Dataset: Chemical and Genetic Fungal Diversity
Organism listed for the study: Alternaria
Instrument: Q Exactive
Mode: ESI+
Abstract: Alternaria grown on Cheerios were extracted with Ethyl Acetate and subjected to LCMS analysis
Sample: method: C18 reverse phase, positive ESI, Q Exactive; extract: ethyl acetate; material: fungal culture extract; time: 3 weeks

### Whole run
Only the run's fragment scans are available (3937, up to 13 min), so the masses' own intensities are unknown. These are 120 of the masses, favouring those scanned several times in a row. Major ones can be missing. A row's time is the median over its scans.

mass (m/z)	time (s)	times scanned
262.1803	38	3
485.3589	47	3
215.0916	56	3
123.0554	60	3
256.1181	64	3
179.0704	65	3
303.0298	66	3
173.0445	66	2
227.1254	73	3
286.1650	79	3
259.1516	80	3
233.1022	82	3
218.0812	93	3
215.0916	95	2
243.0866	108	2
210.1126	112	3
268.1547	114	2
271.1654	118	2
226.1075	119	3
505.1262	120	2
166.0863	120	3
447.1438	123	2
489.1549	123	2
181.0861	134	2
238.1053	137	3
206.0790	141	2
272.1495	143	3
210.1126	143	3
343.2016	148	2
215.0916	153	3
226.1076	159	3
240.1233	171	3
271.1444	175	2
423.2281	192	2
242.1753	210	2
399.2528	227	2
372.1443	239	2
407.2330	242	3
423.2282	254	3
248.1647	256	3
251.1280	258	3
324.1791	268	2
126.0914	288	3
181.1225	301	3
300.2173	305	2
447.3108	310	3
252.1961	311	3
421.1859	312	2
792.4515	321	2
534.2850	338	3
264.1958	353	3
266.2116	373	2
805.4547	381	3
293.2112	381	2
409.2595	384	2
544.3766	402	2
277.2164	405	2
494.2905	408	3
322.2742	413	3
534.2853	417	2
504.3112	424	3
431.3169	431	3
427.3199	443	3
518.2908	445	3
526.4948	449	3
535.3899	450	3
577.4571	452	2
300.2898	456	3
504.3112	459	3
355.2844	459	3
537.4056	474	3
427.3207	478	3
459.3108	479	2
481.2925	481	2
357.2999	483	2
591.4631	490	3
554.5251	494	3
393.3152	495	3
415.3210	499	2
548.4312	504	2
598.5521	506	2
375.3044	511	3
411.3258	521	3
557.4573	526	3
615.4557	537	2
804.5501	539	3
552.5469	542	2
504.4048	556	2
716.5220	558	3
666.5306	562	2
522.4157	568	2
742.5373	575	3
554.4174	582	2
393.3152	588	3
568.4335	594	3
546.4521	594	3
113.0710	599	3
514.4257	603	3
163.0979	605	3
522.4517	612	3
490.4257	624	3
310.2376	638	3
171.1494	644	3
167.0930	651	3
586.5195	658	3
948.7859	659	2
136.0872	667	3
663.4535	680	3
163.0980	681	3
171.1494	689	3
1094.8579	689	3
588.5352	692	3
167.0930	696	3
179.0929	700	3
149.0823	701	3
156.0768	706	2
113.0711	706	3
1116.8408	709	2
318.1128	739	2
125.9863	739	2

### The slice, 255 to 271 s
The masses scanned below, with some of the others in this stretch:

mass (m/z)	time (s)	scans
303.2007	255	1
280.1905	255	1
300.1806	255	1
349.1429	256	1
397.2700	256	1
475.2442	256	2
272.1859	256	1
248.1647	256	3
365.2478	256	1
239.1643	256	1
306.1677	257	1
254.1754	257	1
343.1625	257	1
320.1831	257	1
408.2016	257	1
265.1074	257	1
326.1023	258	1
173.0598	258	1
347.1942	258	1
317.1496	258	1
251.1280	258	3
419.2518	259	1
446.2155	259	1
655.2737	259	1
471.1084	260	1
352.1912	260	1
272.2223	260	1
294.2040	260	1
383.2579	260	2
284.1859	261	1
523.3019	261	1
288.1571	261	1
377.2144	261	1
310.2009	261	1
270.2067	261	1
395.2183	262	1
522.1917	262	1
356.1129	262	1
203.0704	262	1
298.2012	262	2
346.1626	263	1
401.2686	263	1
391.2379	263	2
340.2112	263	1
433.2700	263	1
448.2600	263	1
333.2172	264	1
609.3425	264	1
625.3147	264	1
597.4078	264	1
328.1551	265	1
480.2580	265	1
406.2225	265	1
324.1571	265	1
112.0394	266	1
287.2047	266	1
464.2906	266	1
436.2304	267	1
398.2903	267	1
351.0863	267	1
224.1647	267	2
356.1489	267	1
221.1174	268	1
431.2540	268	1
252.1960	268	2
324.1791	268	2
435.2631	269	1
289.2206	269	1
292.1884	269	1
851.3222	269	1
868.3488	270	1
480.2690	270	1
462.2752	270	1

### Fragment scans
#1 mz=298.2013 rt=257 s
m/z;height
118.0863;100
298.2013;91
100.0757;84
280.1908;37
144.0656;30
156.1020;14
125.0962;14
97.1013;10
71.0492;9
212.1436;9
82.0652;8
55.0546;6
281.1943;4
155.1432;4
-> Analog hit: 1-[2-(hydroxymethyl)pyrrolidin-1-yl]-2-methyldec-8-ene-1,3-dione | CC=CCCCCC(=O)C(C)C(=O)N1CCCC1CO | [M+H]+ | delta +15.9949 | +O. Formula C16H27NO4, [M+H]+. Probably an extra oxygen (hydroxylated or oxidized form); the site is not known. The scaffold is a hypothesis.

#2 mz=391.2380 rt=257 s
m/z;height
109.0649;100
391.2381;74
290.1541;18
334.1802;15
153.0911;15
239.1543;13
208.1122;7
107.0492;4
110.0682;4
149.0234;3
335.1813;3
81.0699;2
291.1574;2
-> Ion formula probably C25H31N2O2+.

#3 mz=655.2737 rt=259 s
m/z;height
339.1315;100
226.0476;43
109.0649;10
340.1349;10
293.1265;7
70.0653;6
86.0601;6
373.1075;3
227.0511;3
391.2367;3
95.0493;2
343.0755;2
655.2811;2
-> By mass alone: 109.0649 C7H9O+, 86.0601 C4H8NO+, 70.0653 C4H8N+. No confident formula. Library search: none.

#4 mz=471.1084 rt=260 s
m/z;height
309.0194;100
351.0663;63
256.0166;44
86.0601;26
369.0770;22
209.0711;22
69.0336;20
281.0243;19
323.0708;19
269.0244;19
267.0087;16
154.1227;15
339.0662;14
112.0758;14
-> Reads as metal adduct ion.

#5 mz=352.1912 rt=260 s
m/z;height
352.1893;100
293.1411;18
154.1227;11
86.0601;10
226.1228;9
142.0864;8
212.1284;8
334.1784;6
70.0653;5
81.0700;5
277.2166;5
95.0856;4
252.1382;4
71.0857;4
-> Ion formula probably C22H26NO3+.

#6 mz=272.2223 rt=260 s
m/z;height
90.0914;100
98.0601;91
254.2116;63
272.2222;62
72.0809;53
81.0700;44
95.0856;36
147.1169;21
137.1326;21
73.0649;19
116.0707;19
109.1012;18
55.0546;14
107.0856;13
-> Likely formula C15H29NO3 ([M+H]+, ion C15H30NO3+).

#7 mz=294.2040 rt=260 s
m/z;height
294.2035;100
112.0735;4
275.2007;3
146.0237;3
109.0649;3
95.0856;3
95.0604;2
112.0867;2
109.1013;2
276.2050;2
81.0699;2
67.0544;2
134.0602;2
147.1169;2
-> Elutes with scan 6, and together they fit one molecule, C15H29NO3, as [M+H]+ there and [M+Na]+ here. So this ion is probably C15H29NNaO3+.

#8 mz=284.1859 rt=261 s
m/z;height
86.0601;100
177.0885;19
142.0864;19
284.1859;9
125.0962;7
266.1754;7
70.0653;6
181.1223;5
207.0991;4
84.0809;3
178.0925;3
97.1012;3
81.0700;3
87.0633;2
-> Composition C15H26NO4+; not identified further.

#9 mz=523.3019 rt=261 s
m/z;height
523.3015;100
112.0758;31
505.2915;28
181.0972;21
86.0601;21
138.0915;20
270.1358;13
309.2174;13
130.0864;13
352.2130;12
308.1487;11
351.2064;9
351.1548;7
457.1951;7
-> Level 4: C27H43N2O8+.

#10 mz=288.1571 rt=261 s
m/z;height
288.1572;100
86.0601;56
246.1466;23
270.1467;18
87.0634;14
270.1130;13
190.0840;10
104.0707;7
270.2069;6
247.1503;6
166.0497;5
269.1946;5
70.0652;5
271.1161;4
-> Mass differences fit H2O to 270.1467, C2H2O to 246.1466. Likely formula C15H23NO3 ([M+Na]+, ion C15H23NNaO3+).

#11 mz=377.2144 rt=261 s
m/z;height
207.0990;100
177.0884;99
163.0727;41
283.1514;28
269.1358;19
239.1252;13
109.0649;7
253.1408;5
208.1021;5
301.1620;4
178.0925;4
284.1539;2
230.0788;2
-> [M+H]+ of C14H28N6O6; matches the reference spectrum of O(C)CN(CO)c1nc(N(COC)COC)nc(N(COC)COC)n1. Isomers are not excluded.

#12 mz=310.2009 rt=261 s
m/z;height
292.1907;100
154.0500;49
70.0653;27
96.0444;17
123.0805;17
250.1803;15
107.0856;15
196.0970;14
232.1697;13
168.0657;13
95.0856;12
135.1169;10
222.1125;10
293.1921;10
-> Composition C17H28NO4+; not identified further.

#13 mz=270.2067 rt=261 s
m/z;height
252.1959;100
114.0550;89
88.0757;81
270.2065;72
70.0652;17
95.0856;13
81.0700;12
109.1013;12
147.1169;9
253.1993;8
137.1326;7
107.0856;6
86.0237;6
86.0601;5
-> Likely formula C15H27NO3 ([M+H]+, ion C15H28NO3+). Class: Pyrrolidines.

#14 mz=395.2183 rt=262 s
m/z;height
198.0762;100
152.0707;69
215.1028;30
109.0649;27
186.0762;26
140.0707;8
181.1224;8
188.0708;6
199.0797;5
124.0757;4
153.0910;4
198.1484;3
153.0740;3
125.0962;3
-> Ion C20H31N2O6+; neutral C20H30N2O6, RDBE 7; structure open.

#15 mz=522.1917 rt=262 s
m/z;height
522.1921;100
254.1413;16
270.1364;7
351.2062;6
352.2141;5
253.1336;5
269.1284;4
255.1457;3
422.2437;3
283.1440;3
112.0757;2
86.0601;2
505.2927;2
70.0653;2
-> By mass alone: 112.0757 C6H10NO+, 86.0601 C4H8NO+, 70.0653 C4H8N+. No confident formula. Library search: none.

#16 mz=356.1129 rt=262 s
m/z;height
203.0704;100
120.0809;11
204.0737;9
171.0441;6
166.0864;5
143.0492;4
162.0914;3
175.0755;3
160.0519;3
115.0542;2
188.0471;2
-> Likely formula C19H17NO6 ([M+H]+, ion C19H18NO6+). Class: Benzene and substituted derivatives.

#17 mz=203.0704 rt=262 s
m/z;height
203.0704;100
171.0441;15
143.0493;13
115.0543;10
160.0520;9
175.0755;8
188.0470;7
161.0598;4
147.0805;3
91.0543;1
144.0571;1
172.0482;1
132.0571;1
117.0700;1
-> Composition C12H11O3+; not identified further.

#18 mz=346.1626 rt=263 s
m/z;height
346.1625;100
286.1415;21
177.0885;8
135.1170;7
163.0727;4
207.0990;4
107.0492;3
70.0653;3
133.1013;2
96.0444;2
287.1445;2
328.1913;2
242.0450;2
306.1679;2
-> Likely formula C17H25NO5 ([M+Na]+, ion C17H25NNaO5+).

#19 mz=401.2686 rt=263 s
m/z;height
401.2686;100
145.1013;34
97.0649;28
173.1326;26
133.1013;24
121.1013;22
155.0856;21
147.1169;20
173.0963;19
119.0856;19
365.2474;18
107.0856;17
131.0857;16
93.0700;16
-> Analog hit: Iloprost | CC#CCC(C)C(O)C=CC1C(O)CC2CC(=CCCCC(=O)O)CC21 | [M+H-H2O]+ | delta +58.0419 | +C3H6O. That gives C25H37O4+. The formula is firmer than the structure.

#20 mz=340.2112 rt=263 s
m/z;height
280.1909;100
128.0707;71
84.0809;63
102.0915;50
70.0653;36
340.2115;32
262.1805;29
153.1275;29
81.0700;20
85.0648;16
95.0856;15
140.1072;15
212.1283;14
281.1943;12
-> Mass differences fit C2H4O2 to 280.1909. Ion formula probably C18H30NO5+.

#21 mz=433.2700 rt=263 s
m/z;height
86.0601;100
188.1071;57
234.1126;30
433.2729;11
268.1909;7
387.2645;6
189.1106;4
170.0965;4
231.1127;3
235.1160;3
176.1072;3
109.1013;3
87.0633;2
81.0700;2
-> Composition C24H37N2O5+; not identified further.

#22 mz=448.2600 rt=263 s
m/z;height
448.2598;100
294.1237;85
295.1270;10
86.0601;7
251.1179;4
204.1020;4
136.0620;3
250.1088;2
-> By mass alone: 86.0601 C4H8NO+. Formula candidates: C27H34N3O3+ 0.46. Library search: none.

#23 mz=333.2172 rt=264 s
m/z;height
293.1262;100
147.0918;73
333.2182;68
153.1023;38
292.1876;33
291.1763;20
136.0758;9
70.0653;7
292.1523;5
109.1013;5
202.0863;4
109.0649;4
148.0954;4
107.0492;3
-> Ion formula probably C19H29N2O3+. This ion alone may not settle the call.

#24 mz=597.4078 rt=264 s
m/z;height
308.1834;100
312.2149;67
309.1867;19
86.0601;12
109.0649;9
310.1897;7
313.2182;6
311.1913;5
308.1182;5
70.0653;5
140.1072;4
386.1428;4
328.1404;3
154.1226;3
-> By mass alone: 109.0649 C7H9O+, 86.0601 C4H8NO+. No confident formula. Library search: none.

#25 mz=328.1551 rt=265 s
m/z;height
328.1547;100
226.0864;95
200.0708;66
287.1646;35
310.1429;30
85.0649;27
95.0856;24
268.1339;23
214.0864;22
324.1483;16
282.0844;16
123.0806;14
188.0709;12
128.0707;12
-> Mass differences fit C2H4O2 to 268.1339. Ion formula probably C19H22NO4+.
Structure candidates for C19H21NO4 [M+H]+, most likely first: Naloxone, C=CCN1CCC23c4c5ccc(O)c4OC2C(=O)CCC3(O)C1C5, p=10%; Citridone I, CC=C(C)C(O)C1(C)c2c(c(-c3ccccc3)c[nH]c2=O)OC1O, p=3%; something else, p=87%

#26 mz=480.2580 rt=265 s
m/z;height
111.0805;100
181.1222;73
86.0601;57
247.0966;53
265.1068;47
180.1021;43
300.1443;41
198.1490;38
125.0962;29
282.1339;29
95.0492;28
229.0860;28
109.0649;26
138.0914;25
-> Composition C25H38NO8+; not identified further.

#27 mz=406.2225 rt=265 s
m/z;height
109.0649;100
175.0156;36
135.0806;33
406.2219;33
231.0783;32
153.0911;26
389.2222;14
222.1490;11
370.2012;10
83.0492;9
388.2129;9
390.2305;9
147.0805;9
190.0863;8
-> Mass differences fit 2 H2O to 370.2012. Ion formula probably C22H32NO6+.

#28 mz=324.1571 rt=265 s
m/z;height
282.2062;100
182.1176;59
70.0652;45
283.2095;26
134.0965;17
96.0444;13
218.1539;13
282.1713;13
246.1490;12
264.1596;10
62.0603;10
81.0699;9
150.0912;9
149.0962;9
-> By mass alone: 134.0965 C9H12N+, 96.0444 C5H6NO+, 81.0699 C6H9+, 70.0652 C4H8N+, 62.0603 C2H8NO+. No confident formula. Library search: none.

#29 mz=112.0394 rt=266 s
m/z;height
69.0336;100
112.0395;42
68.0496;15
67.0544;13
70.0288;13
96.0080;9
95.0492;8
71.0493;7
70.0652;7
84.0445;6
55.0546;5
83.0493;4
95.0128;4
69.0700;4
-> Mass differences fit C2H2O to 70.0288, HNCO to 69.0336, CO2 to 68.0496. Ion formula probably C5H6NO2+.

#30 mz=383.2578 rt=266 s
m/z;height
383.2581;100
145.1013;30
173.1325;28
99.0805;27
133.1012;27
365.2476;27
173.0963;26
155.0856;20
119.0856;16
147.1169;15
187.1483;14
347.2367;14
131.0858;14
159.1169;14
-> Mass differences fit H2O to 365.2476, 2 H2O to 347.2367. By mass alone: 173.1325 C13H17+, 155.0856 C12H11+, 145.1013 C11H13+, 133.1012 C10H13+, 99.0805 C6H11O+. No confident formula. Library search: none.

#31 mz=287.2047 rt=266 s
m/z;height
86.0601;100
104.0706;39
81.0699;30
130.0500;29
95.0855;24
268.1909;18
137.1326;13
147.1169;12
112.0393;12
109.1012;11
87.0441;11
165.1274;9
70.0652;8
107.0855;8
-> By mass alone: 137.1326 C10H17+, 104.0706 C4H10NO2+, 95.0855 C7H11+, 86.0601 C4H8NO+, 81.0699 C6H9+. No confident formula. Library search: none.

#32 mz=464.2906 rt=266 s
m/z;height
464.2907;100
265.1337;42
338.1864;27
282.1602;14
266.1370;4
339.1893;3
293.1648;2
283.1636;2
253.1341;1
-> Likely formula C28H37N3O3 ([M+H]+, ion C28H38N3O3+).

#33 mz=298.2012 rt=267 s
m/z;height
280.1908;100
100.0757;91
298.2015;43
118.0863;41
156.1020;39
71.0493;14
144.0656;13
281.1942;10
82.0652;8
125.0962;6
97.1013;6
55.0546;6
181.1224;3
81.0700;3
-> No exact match. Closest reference: 1-[2-(hydroxymethyl)pyrrolidin-1-yl]-2-methyldec-8-ene-1,3-dione, CC=CCCCCC(=O)C(C)C(=O)N1CCCC1CO ([M+H]+ 282.2064), shifted by +15.9949 (+O). Ion C16H28NO4+, neutral C16H27NO4. Probably an extra oxygen (hydroxylated or oxidized form); the site is not known. The formula is firmer than the structure.

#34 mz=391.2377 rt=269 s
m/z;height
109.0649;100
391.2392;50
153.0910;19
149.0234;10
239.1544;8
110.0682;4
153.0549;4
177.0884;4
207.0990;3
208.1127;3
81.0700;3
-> Ion formula probably C25H31N2O2+.

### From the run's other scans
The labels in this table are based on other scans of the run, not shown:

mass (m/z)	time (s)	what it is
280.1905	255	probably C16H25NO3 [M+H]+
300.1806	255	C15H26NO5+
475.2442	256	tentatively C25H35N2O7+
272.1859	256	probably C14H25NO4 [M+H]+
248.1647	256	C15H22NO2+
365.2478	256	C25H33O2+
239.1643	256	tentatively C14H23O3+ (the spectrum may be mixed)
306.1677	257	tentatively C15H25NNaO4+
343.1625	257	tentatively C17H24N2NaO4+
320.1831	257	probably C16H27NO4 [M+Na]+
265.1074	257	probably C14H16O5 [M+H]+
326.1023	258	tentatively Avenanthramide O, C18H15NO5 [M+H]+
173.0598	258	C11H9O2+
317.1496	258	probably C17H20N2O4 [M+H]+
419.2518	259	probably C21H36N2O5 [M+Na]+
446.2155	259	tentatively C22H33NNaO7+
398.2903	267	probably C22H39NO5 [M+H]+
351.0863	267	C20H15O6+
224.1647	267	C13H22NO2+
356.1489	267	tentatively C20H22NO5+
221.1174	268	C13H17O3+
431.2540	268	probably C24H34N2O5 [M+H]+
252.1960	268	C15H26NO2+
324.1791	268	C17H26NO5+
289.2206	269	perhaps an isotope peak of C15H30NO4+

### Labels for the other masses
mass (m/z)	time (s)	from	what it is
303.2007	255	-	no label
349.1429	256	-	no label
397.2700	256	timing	probably [M+H]+ of the molecule that gives 419.2518 (C21H36N2O5)
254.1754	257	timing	probably [M+H-H2O]+ of the molecule that gives 272.1859 (C14H25NO4)
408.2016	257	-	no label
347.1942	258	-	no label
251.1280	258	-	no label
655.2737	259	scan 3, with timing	probably [2M+Na]+ of the molecule that gives 317.1496 (C17H20N2O4)
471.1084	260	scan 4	probably a metal adduct ion
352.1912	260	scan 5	tentatively C22H26NO3+
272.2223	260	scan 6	probably C15H29NO3 [M+H]+
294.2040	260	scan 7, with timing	probably [M+Na]+ of the molecule that gives 272.2223 (C15H29NO3)
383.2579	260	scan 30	no label
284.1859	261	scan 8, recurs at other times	C15H26NO4+ (perhaps background, or a peak's tail)
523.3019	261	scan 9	C27H43N2O8+
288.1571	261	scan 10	probably C15H23NO3 [M+Na]+
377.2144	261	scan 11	putatively COCN(CO)c1nc(N(COC)COC)nc(N(COC)COC)n1, C14H28N6O6 [M+H]+, usually a lab contaminant
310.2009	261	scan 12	C17H28NO4+
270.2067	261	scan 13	probably C15H27NO3 [M+H]+
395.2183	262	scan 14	C20H31N2O6+
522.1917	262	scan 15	no label
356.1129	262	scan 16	probably C19H17NO6 [M+H]+
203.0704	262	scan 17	C12H11O3+
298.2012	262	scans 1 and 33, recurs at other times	probably C16H27NO4 [M+H]+ (perhaps background, or a peak's tail)
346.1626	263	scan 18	probably C17H25NO5 [M+Na]+
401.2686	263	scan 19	C25H37O4+
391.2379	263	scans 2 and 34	tentatively C25H31N2O2+
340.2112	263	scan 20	tentatively C18H30NO5+
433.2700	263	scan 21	C24H37N2O5+
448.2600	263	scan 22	no label
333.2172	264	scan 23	tentatively C19H29N2O3+
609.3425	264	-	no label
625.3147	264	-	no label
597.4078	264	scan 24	no label
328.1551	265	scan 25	tentatively C19H22NO4+
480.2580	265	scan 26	C25H38NO8+
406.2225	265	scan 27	tentatively C22H32NO6+
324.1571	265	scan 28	no label
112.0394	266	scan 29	tentatively C5H6NO2+
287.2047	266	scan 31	no label
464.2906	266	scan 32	probably C28H37N3O3 [M+H]+
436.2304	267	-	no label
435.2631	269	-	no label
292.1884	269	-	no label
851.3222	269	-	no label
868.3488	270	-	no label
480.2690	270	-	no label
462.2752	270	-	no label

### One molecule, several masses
- At 256 s, 2 masses probably come from one molecule, C14H25NO4: 272.1859 [M+H]+ and 254.1754 [M+H-H2O]+.
- At 258 s, 2 masses probably come from one molecule, C17H20N2O4: 317.1496 [M+H]+ and 655.2737 [2M+Na]+.
- At 259 s, 2 masses probably come from one molecule, C21H36N2O5: 419.2518 [M+Na]+ and 397.2700 [M+H]+.
- At 260 s, 2 masses probably come from one molecule, C15H29NO3: 272.2223 [M+H]+ and 294.2040 [M+Na]+.